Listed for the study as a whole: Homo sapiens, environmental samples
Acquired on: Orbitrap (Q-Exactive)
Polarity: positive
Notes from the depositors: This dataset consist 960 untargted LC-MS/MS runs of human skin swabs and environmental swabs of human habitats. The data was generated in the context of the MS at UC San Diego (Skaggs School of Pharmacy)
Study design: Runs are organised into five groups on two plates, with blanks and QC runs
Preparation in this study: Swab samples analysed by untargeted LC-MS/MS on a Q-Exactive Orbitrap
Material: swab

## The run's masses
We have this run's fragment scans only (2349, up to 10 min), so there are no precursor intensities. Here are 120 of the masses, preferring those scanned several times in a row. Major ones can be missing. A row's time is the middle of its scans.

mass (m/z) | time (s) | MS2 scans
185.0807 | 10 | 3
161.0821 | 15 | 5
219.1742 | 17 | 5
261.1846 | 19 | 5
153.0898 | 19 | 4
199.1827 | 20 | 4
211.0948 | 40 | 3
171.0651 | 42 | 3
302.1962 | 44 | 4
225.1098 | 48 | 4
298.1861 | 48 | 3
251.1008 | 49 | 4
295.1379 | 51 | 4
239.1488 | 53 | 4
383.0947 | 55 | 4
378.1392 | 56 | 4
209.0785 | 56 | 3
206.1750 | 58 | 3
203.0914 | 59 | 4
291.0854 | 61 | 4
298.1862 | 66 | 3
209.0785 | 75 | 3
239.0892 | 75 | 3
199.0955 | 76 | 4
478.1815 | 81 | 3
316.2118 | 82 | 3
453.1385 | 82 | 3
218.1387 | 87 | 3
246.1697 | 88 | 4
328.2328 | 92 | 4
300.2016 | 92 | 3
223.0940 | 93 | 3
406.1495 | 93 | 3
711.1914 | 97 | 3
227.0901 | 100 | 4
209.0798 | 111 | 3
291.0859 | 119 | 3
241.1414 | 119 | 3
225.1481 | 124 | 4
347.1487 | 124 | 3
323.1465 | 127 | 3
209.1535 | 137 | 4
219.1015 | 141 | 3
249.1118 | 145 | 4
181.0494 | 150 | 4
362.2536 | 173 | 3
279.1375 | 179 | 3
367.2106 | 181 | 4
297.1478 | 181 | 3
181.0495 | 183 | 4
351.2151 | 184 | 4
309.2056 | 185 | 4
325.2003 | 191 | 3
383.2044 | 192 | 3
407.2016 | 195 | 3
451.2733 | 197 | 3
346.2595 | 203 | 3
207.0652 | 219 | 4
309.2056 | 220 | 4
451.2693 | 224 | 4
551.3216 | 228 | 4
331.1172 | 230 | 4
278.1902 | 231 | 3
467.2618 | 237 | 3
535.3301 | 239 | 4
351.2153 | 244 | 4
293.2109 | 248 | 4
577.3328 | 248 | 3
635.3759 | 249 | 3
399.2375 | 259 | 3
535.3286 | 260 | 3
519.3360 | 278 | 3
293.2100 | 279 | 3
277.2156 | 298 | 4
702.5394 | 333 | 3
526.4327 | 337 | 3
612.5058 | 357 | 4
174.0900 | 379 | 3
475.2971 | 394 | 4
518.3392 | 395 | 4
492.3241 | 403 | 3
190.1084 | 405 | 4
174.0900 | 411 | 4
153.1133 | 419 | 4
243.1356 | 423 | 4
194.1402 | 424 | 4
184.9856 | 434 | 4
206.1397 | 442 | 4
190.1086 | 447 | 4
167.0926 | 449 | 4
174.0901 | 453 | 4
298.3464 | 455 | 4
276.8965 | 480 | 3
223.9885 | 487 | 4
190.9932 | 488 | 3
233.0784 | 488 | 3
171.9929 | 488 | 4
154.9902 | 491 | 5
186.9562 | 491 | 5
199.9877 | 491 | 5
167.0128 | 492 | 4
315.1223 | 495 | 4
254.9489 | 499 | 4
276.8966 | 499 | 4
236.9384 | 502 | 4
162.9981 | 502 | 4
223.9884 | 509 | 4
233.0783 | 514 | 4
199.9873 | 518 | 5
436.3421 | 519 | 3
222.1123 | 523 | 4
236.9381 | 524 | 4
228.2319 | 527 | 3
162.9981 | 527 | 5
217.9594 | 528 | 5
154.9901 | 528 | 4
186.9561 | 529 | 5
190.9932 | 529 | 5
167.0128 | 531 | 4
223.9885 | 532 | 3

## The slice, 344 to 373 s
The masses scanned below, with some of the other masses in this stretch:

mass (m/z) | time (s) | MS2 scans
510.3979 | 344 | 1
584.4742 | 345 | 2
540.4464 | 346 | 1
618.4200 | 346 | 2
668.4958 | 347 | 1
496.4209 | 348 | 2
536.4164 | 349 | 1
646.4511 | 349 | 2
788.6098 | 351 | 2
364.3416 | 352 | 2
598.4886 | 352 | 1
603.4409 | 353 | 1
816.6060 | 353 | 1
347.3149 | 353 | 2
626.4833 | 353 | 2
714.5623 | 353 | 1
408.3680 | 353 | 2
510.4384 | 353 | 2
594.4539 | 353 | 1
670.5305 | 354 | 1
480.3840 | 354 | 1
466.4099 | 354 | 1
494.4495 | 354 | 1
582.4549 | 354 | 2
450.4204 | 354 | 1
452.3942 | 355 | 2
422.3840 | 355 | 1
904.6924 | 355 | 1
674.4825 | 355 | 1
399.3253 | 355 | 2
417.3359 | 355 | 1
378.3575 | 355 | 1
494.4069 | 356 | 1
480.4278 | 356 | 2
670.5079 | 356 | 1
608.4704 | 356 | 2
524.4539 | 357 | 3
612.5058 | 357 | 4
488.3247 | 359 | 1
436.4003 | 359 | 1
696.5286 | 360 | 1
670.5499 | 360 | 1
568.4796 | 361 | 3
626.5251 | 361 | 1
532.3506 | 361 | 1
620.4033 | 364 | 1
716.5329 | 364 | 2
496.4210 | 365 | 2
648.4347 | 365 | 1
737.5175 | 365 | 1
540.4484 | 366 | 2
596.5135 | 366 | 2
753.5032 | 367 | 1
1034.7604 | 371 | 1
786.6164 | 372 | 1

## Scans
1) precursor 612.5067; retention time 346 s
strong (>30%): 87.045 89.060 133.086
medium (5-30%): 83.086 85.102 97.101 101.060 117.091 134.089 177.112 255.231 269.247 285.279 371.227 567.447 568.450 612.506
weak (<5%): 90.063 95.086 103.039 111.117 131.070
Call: [M+NH4]+ of C32H66O9; a weak lead is CCCCCCCCCCCCCCCCOCCOCCOCCOCCOCCOCCOCCOCCO or something close to it. Class: Organooxygen compounds.
Assigned peaks:
m/z 612.506 precursor
m/z 567.447 C30H63O9+
m/z 371.227 C16H35O9+
m/z 285.279 C18H37O2+
m/z 269.247 C17H33O2+
m/z 255.231 C16H31O2+
m/z 131.070 C6H11O3+
m/z 117.091 C6H13O2+
m/z 111.117 C8H15+
m/z 103.039 C4H7O3+
m/z 101.060 C5H9O2+
m/z 97.101 C7H13+
m/z 95.086 C7H11+
m/z 87.045 C4H7O2+
m/z 85.102 C6H13+
m/z 83.086 C6H11+

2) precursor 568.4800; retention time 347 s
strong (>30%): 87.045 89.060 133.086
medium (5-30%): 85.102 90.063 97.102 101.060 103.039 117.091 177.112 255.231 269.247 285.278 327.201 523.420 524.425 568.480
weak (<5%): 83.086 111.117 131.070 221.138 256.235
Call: Ion C30H66NO8+, likely [M+NH4]+ of C30H62O8; structure open. This scan alone may not settle the call.
Candidates for C30H62O8 [M+NH4]+, with the chance of each:
CCCCCCCCCCCCCCCCOCCOCCOCCOCCOCCOCCOCCO 0.15
CCCCCCCCCCCCOCCOCCOCCOCCOCCOCCOCCOCCCC 0.13
other 0.72
Assigned peaks:
m/z 568.480 precursor
m/z 523.420 C28H59O8+
m/z 327.201 C14H31O8+
m/z 285.278 C18H37O2+
m/z 269.247 C17H33O2+
m/z 255.231 C16H31O2+
m/z 131.070 C6H11O3+
m/z 117.091 C6H13O2+
m/z 111.117 C8H15+
m/z 103.039 C4H7O3+
m/z 101.060 C5H9O2+
m/z 97.102 C7H13+
m/z 87.045 C4H7O2+
m/z 85.102 C6H13+
m/z 83.086 C6H11+

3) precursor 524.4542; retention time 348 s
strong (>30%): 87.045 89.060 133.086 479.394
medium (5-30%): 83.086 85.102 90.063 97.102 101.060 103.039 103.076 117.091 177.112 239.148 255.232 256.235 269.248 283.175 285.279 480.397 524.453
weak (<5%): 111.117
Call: Ion C28H62NO7+, likely [M+NH4]+ of C28H58O7; structure open.
Candidates for C28H58O7 [M+NH4]+, with the chance of each:
CCCCCCCCCCCCCCCCOCCOCCOCCOCCOCCOCCO 0.50
other 0.50
Assigned peaks:
m/z 524.453 precursor
m/z 479.394 C26H55O7+
m/z 285.279 C18H37O2+
m/z 283.175 C12H27O7+
m/z 269.248 C17H33O2+
m/z 255.232 C16H31O2+
m/z 239.148 C10H23O6+
m/z 117.091 C6H13O2+
m/z 111.117 C8H15+
m/z 103.076 C5H11O2+
m/z 103.039 C4H7O3+
m/z 101.060 C5H9O2+
m/z 97.102 C7H13+
m/z 87.045 C4H7O2+
m/z 85.102 C6H13+
m/z 83.086 C6H11+

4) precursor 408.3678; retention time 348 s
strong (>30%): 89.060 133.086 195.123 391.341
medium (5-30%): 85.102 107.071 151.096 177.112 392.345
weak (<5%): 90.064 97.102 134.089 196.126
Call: [M+NH4]+ of C22H46O5; a weak lead is 2-[2-[2-(2-tetradecoxyethoxy)ethoxy]ethoxy]ethanol, CCCCCCCCCCCCCCOCCOCCOCCOCCO or something close to it. Class: Organooxygen compounds.
Assigned peaks:
m/z 391.341 C22H47O5+
m/z 195.123 C8H19O5+
m/z 151.096 C6H15O4+
m/z 107.071 C4H11O3+
m/z 85.102 C6H13+

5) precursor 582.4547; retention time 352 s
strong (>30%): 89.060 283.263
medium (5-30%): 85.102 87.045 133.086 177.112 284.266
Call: [M+NH4]+ of C30H60O9; probably CCCCCCCCCCCCCCCC(=O)OCCOCCOCCOCCOCCOCCOCCO or a near isomer. Class: Fatty Acyls.
Assigned peaks:
m/z 283.263 C18H35O2+
m/z 177.112 C8H17O4+
m/z 133.086 C6H13O3+
m/z 89.060 C4H9O2+
m/z 87.045 C4H7O2+
m/z 85.102 C6H13+

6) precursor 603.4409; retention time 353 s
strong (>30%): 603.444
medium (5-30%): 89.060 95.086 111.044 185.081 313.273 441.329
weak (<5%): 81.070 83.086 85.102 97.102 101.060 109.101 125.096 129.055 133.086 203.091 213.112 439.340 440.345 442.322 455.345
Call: Low-mass fragments fit 133.086 C6H13O3+, 129.055 C6H9O3+, 111.044 C6H7O2+, 109.101 C8H13+, 101.060 C5H9O2+, 97.102 C7H13+, 95.086 C7H11+, 89.060 C4H9O2+, 85.102 C6H13+, 83.086 C6H11+, 81.070 C6H9+. Often a marker: 133.086 (polyethylene glycol unit), 89.060 (polyethylene glycol unit); isomers are possible. No confident formula. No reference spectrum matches.

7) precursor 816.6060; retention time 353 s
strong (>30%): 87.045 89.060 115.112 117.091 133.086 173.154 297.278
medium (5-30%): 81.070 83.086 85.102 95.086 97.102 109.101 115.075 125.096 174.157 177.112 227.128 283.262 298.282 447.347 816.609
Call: Low-mass fragments fit 133.086 C6H13O3+, 117.091 C6H13O2+, 115.112 C7H15O+, 115.075 C6H11O2+, 109.101 C8H13+, 97.102 C7H13+, 95.086 C7H11+, 89.060 C4H9O2+, 87.045 C4H7O2+, 85.102 C6H13+, 83.086 C6H11+, 81.070 C6H9+. Often a marker: 133.086 (polyethylene glycol unit), 89.060 (polyethylene glycol unit); isomers are possible. No confident formula. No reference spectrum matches.

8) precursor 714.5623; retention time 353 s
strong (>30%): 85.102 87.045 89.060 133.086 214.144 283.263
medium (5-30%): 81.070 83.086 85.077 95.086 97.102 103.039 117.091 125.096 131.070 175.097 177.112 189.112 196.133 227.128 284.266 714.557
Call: Low-mass fragments fit 133.086 C6H13O3+, 131.070 C6H11O3+, 117.091 C6H13O2+, 103.039 C4H7O3+, 97.102 C7H13+, 95.086 C7H11+, 89.060 C4H9O2+, 87.045 C4H7O2+, 85.102 C6H13+, 85.077 C4H9N2+, 83.086 C6H11+, 81.070 C6H9+. Often a marker: 133.086 (polyethylene glycol unit), 89.060 (polyethylene glycol unit); isomers are possible. No confident formula. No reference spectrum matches.

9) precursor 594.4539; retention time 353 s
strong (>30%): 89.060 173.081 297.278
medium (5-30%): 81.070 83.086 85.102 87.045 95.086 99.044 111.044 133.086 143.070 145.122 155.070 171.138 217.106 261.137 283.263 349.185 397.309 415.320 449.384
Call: Low-mass fragments fit 133.086 C6H13O3+, 111.044 C6H7O2+, 99.044 C5H7O2+, 95.086 C7H11+, 89.060 C4H9O2+, 85.102 C6H13+, 83.086 C6H11+, 81.070 C6H9+. Often a marker: 133.086 (polyethylene glycol unit), 89.060 (polyethylene glycol unit); isomers are possible. No confident formula. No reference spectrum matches.

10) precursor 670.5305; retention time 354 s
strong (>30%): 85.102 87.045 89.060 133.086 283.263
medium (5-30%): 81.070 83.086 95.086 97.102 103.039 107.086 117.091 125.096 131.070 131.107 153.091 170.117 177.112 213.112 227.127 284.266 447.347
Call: Low-mass fragments fit 133.086 C6H13O3+, 131.107 C7H15O2+, 131.070 C6H11O3+, 117.091 C6H13O2+, 107.086 C8H11+, 103.039 C4H7O3+, 97.102 C7H13+, 95.086 C7H11+, 89.060 C4H9O2+, 87.045 C4H7O2+, 85.102 C6H13+, 83.086 C6H11+, 81.070 C6H9+. Often a marker: 133.086 (polyethylene glycol unit), 89.060 (polyethylene glycol unit); isomers are possible. No confident formula. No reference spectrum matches.

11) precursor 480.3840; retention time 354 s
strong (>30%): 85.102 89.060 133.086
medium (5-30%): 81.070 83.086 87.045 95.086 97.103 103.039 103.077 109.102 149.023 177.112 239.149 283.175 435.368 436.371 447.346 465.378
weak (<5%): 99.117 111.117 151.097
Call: Low-mass fragments fit 133.086 C6H13O3+, 109.102 C8H13+, 103.039 C4H7O3+, 95.086 C7H11+, 89.060 C4H9O2+, 87.045 C4H7O2+, 85.102 C6H13+, 83.086 C6H11+, 81.070 C6H9+. Often a marker: 133.086 (polyethylene glycol unit), 89.060 (polyethylene glycol unit); isomers are possible. No confident formula. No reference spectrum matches.

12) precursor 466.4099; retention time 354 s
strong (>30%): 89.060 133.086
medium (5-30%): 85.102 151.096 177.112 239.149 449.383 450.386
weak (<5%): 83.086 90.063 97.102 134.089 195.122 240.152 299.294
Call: [M+NH4]+ of C25H52O6; a weak lead is CCCCCCCCCCCCCCCOCCOCCOCCOCCOCCO or something close to it. Class: Organooxygen compounds.
Assigned peaks:
m/z 449.383 C25H53O6+
m/z 239.149 C10H23O6+
m/z 151.096 C6H15O4+
m/z 97.102 C7H13+
m/z 85.102 C6H13+

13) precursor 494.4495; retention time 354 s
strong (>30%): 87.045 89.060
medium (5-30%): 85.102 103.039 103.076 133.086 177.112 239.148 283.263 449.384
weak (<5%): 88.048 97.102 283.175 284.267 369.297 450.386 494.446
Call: Low-mass fragments fit 133.086 C6H13O3+, 103.076 C5H11O2+, 103.039 C4H7O3+, 89.060 C4H9O2+, 87.045 C4H7O2+, 85.102 C6H13+. Often a marker: 133.086 (polyethylene glycol unit), 89.060 (polyethylene glycol unit); isomers are possible. No confident formula. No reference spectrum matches.

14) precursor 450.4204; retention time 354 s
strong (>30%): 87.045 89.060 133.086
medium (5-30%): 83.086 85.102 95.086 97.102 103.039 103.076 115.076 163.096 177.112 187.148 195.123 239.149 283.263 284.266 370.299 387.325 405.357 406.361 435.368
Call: Low-mass fragments fit 133.086 C6H13O3+, 115.076 C6H11O2+, 103.076 C5H11O2+, 103.039 C4H7O3+, 97.102 C7H13+, 95.086 C7H11+, 89.060 C4H9O2+, 87.045 C4H7O2+, 85.102 C6H13+, 83.086 C6H11+. Often a marker: 133.086 (polyethylene glycol unit), 89.060 (polyethylene glycol unit); isomers are possible. No confident formula. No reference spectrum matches.

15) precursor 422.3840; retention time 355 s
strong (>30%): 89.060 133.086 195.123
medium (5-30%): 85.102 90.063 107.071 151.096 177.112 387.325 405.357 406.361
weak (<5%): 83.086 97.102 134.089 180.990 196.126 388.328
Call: [M+NH4]+ of C23H48O5; a weak lead is 2-[2-[2-(2-pentadecoxyethoxy)ethoxy]ethoxy]ethanol, CCCCCCCCCCCCCCCOCCOCCOCCOCCO or something close to it. Class: Organooxygen compounds.
Assigned peaks:
m/z 405.357 C23H49O5+
m/z 195.123 C8H19O5+
m/z 151.096 C6H15O4+
m/z 107.071 C4H11O3+
m/z 85.102 C6H13+

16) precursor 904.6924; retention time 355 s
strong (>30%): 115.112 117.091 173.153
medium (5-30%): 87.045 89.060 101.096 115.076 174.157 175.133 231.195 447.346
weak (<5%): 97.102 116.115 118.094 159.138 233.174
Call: Ion formula probably C46H98NO15+. Class: Organooxygen compounds.
Candidates for C46H94O15 [M+NH4]+, with the chance of each:
CCCCOCC(C)OCC(C)OCC(C)OCC(C)OCC(C)OCC(C)OCC(C)OCC(C)OCC(C)OCC(C)OCC(C)OCC(C)OCC(C)OCC(C)O 0.43
CCCCOC(C)COC(C)COC(C)COC(C)COC(C)COC(C)COC(C)COC(C)COC(C)COC(C)COC(C)COC(C)COC(C)COC(C)CO 0.09
other 0.48
Assigned peaks:
m/z 447.346 C28H47O4+
m/z 231.195 C13H27O3+
m/z 175.133 C9H19O3+
m/z 173.153 C10H21O2+
m/z 117.091 C6H13O2+
m/z 115.112 C7H15O+
m/z 115.076 C6H11O2+
m/z 101.096 C6H13O+
m/z 97.102 C7H13+
m/z 89.060 C4H9O2+
m/z 87.045 C4H7O2+

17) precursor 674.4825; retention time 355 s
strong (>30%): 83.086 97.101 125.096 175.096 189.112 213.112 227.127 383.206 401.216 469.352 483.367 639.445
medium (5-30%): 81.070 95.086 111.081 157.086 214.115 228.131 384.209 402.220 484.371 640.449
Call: Ion formula probably C36H68NO10+.
Assigned peaks:
m/z 639.445 C36H63O9+
m/z 483.367 C28H51O6+
m/z 469.352 C27H49O6+
m/z 401.216 C20H33O8+
m/z 227.127 C12H19O4+
m/z 213.112 C11H17O4+
m/z 189.112 C9H17O4+
m/z 175.096 C8H15O4+
m/z 157.086 C8H13O3+
m/z 111.081 C7H11O+
m/z 97.101 C7H13+
m/z 95.086 C7H11+
m/z 83.086 C6H11+
m/z 81.070 C6H9+

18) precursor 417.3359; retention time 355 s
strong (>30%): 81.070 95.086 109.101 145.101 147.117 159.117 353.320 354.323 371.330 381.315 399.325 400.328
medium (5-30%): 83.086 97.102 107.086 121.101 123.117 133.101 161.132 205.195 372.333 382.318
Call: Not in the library, but it fragments like 15-ketocholestane (CC(C)CCCC(C)C1CC(=O)C2C3CCC4CC(O)CCC4(C)C3CCC12C) offset by +13.9793 = +O -H2. Ion C27H45O3+, neutral C27H44O3. The link is tentative.
Assigned peaks:
m/z 399.325 C27H43O2+
m/z 381.315 C27H41O+
m/z 205.195 C15H25+
m/z 161.132 C12H17+
m/z 159.117 C12H15+
m/z 147.117 C11H15+
m/z 145.101 C11H13+
m/z 133.101 C10H13+
m/z 123.117 C9H15+
m/z 121.101 C9H13+
m/z 109.101 C8H13+
m/z 107.086 C8H11+
m/z 97.102 C7H13+
m/z 95.086 C7H11+
m/z 83.086 C6H11+
m/z 81.070 C6H9+

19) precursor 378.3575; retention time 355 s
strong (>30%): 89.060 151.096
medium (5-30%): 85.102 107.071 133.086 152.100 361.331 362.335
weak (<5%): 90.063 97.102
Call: [M+NH4]+ of C21H44O4; a weak lead is 2-[2-(2-pentadecoxyethoxy)ethoxy]ethanol, CCCCCCCCCCCCCCCOCCOCCOCCO or something close to it. Class: Organooxygen compounds.
Assigned peaks:
m/z 361.331 C21H45O4+
m/z 151.096 C6H15O4+
m/z 107.071 C4H11O3+
m/z 85.102 C6H13+

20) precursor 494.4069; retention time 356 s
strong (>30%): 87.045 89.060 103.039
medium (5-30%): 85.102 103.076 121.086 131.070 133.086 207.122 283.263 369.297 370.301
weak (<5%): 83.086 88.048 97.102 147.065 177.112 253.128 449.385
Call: Ion C26H56NO7+, likely [M+NH4]+ of C26H52O7; structure open.
Candidates for C26H52O7 [M+NH4]+, with the chance of each:
CCCCCCCCCCCCCCOCCOCCOCCOCCOCCOC(C)=O (in silico) 0.06
CCCCCCCCCCCCCCCC(=O)OCCOCCOCCOCCOCCO 0.04
CCCCCCCCCCCCCCOCCOCCOCCOCCOCCC(=O)OC (in silico) 0.03
other 0.87
Assigned peaks:
m/z 253.128 C10H21O7+
m/z 207.122 C9H19O5+
m/z 131.070 C6H11O3+
m/z 121.086 C5H13O3+
m/z 103.076 C5H11O2+
m/z 103.039 C4H7O3+
m/z 97.102 C7H13+
m/z 87.045 C4H7O2+
m/z 85.102 C6H13+

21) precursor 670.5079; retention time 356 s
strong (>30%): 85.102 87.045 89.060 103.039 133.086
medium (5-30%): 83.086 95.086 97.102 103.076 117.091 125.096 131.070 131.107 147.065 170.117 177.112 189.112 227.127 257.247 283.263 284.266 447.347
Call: Ion formula probably C34H72NO11+. This scan alone may not settle the call.
Candidates for C34H68O11 [M+NH4]+, with the chance of each:
CCCCCCCCCCCCCCCC(=O)OCCOCCOCCOCCOCCOCCOCCOCCOCCO 0.24
other 0.76
Assigned peaks:
m/z 283.263 C18H35O2+
m/z 257.247 C16H33O2+
m/z 227.127 C12H19O4+
m/z 189.112 C9H17O4+
m/z 177.112 C8H17O4+
m/z 170.117 C9H16NO2+
m/z 147.065 C6H11O4+
m/z 133.086 C6H13O3+
m/z 131.107 C7H15O2+
m/z 131.070 C6H11O3+
m/z 117.091 C6H13O2+
m/z 103.076 C5H11O2+
m/z 103.039 C4H7O3+
m/z 97.102 C7H13+
m/z 95.086 C7H11+
m/z 89.060 C4H9O2+
m/z 87.045 C4H7O2+
m/z 85.102 C6H13+
m/z 83.086 C6H11+

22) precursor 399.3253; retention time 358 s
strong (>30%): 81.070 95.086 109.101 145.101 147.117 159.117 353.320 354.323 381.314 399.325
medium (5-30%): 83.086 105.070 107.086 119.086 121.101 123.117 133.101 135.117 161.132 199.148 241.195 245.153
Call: Ion formula C27H43O2+; adduct and structure open.
Assigned peaks:
m/z 399.325 precursor
m/z 381.314 C27H41O+
m/z 353.320 C26H41+
m/z 245.153 C16H21O2+
m/z 241.195 C18H25+
m/z 199.148 C15H19+
m/z 161.132 C12H17+
m/z 159.117 C12H15+
m/z 147.117 C11H15+
m/z 145.101 C11H13+
m/z 135.117 C10H15+
m/z 133.101 C10H13+
m/z 123.117 C9H15+
m/z 121.101 C9H13+
m/z 119.086 C9H11+
m/z 109.101 C8H13+
m/z 107.086 C8H11+
m/z 105.070 C8H9+
m/z 95.086 C7H11+
m/z 83.086 C6H11+
m/z 81.070 C6H9+

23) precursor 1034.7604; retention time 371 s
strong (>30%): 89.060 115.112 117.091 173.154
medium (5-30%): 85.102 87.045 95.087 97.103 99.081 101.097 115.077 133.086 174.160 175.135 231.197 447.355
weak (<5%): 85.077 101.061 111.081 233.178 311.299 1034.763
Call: Low-mass fragments fit 173.154 C10H21O2+, 133.086 C6H13O3+, 117.091 C6H13O2+, 115.112 C7H15O+, 89.060 C4H9O2+, 87.045 C4H7O2+, 85.102 C6H13+. Often a marker: 133.086 (polyethylene glycol unit), 89.060 (polyethylene glycol unit); isomers are possible. No confident formula. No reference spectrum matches.

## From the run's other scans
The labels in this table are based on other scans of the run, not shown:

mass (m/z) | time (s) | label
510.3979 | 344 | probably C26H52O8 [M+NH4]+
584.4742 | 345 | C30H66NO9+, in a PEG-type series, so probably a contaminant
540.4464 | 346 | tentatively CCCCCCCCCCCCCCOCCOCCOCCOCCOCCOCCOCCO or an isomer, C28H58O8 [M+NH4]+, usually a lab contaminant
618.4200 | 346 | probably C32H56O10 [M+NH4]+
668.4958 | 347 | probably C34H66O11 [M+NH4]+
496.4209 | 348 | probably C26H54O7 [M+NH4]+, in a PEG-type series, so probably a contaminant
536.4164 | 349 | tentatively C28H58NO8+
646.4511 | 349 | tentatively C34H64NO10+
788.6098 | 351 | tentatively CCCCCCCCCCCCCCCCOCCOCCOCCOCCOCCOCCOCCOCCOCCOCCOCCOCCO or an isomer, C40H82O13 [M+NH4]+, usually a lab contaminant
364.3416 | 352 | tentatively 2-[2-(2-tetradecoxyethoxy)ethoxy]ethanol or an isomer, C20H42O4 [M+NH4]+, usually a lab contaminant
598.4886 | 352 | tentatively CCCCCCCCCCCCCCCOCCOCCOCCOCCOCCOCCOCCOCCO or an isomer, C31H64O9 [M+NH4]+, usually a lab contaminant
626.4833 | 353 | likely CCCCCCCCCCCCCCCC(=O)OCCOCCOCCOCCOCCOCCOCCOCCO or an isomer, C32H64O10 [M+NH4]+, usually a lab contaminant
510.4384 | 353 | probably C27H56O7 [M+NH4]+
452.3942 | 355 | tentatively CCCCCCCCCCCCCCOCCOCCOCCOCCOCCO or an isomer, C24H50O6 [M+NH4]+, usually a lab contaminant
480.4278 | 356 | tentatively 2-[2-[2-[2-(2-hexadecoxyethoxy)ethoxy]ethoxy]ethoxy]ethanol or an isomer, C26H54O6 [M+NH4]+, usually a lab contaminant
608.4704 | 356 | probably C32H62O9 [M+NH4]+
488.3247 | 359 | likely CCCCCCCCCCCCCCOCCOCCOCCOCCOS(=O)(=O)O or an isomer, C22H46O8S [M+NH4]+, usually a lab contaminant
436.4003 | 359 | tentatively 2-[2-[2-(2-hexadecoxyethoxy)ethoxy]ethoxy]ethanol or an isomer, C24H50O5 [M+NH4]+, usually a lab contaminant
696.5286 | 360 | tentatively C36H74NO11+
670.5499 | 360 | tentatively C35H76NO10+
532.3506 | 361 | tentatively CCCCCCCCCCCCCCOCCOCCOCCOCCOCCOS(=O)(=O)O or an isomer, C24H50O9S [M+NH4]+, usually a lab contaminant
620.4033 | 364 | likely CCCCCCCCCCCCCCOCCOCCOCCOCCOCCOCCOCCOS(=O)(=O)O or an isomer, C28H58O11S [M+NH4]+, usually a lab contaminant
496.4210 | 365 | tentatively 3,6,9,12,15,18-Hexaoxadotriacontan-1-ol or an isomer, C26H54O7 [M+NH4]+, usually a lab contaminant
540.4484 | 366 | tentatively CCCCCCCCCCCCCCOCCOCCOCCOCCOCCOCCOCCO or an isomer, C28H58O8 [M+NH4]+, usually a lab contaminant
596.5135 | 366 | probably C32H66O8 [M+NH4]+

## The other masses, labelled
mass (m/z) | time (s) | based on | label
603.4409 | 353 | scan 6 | not assigned
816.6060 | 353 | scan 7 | not assigned
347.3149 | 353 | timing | probably [M+H]+ of the molecule that gives 364.3416 (tentatively 2-[2-(2-tetradecoxyethoxy)ethoxy]ethanol or an isomer), usually a lab contaminant
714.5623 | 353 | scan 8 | not assigned
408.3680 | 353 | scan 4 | tentatively 2-[2-[2-(2-tetradecoxyethoxy)ethoxy]ethoxy]ethanol or an isomer, C22H46O5 [M+NH4]+, usually a lab contaminant
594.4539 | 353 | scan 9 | not assigned
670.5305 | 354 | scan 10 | not assigned
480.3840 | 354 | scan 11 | not assigned
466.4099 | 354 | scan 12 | tentatively CCCCCCCCCCCCCCCOCCOCCOCCOCCOCCO or an isomer, C25H52O6 [M+NH4]+, usually a lab contaminant
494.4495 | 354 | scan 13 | not assigned
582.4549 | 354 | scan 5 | likely CCCCCCCCCCCCCCCC(=O)OCCOCCOCCOCCOCCOCCOCCO or an isomer, C30H60O9 [M+NH4]+, usually a lab contaminant
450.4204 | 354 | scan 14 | not assigned
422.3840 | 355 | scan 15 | tentatively 2-[2-[2-(2-pentadecoxyethoxy)ethoxy]ethoxy]ethanol or an isomer, C23H48O5 [M+NH4]+, usually a lab contaminant
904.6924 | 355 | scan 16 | tentatively C46H98NO15+
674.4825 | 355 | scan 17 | tentatively C36H68NO10+
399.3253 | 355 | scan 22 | C27H43O2+
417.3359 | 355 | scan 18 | C27H45O3+
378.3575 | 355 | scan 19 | tentatively 2-[2-(2-pentadecoxyethoxy)ethoxy]ethanol or an isomer, C21H44O4 [M+NH4]+, usually a lab contaminant
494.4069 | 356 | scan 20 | probably C26H52O7 [M+NH4]+
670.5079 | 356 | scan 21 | tentatively C34H72NO11+
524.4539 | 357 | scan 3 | probably C28H58O7 [M+NH4]+, in a PEG-type series, so probably a contaminant
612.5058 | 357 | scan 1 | tentatively CCCCCCCCCCCCCCCCOCCOCCOCCOCCOCCOCCOCCOCCO or an isomer, C32H66O9 [M+NH4]+, usually a lab contaminant
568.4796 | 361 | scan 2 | probably C30H62O8 [M+NH4]+, in a PEG-type series, so probably a contaminant
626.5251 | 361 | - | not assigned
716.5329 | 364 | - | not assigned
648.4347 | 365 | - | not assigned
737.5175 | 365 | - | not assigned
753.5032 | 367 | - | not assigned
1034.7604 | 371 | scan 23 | not assigned
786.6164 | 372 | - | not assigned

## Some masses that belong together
- At 352 s, 2 masses probably come from one molecule, tentatively 2-[2-(2-tetradecoxyethoxy)ethoxy]ethanol or an isomer (C20H42O4), usually a lab contaminant: 364.3416 [M+NH4]+ and 347.3149 [M+H]+.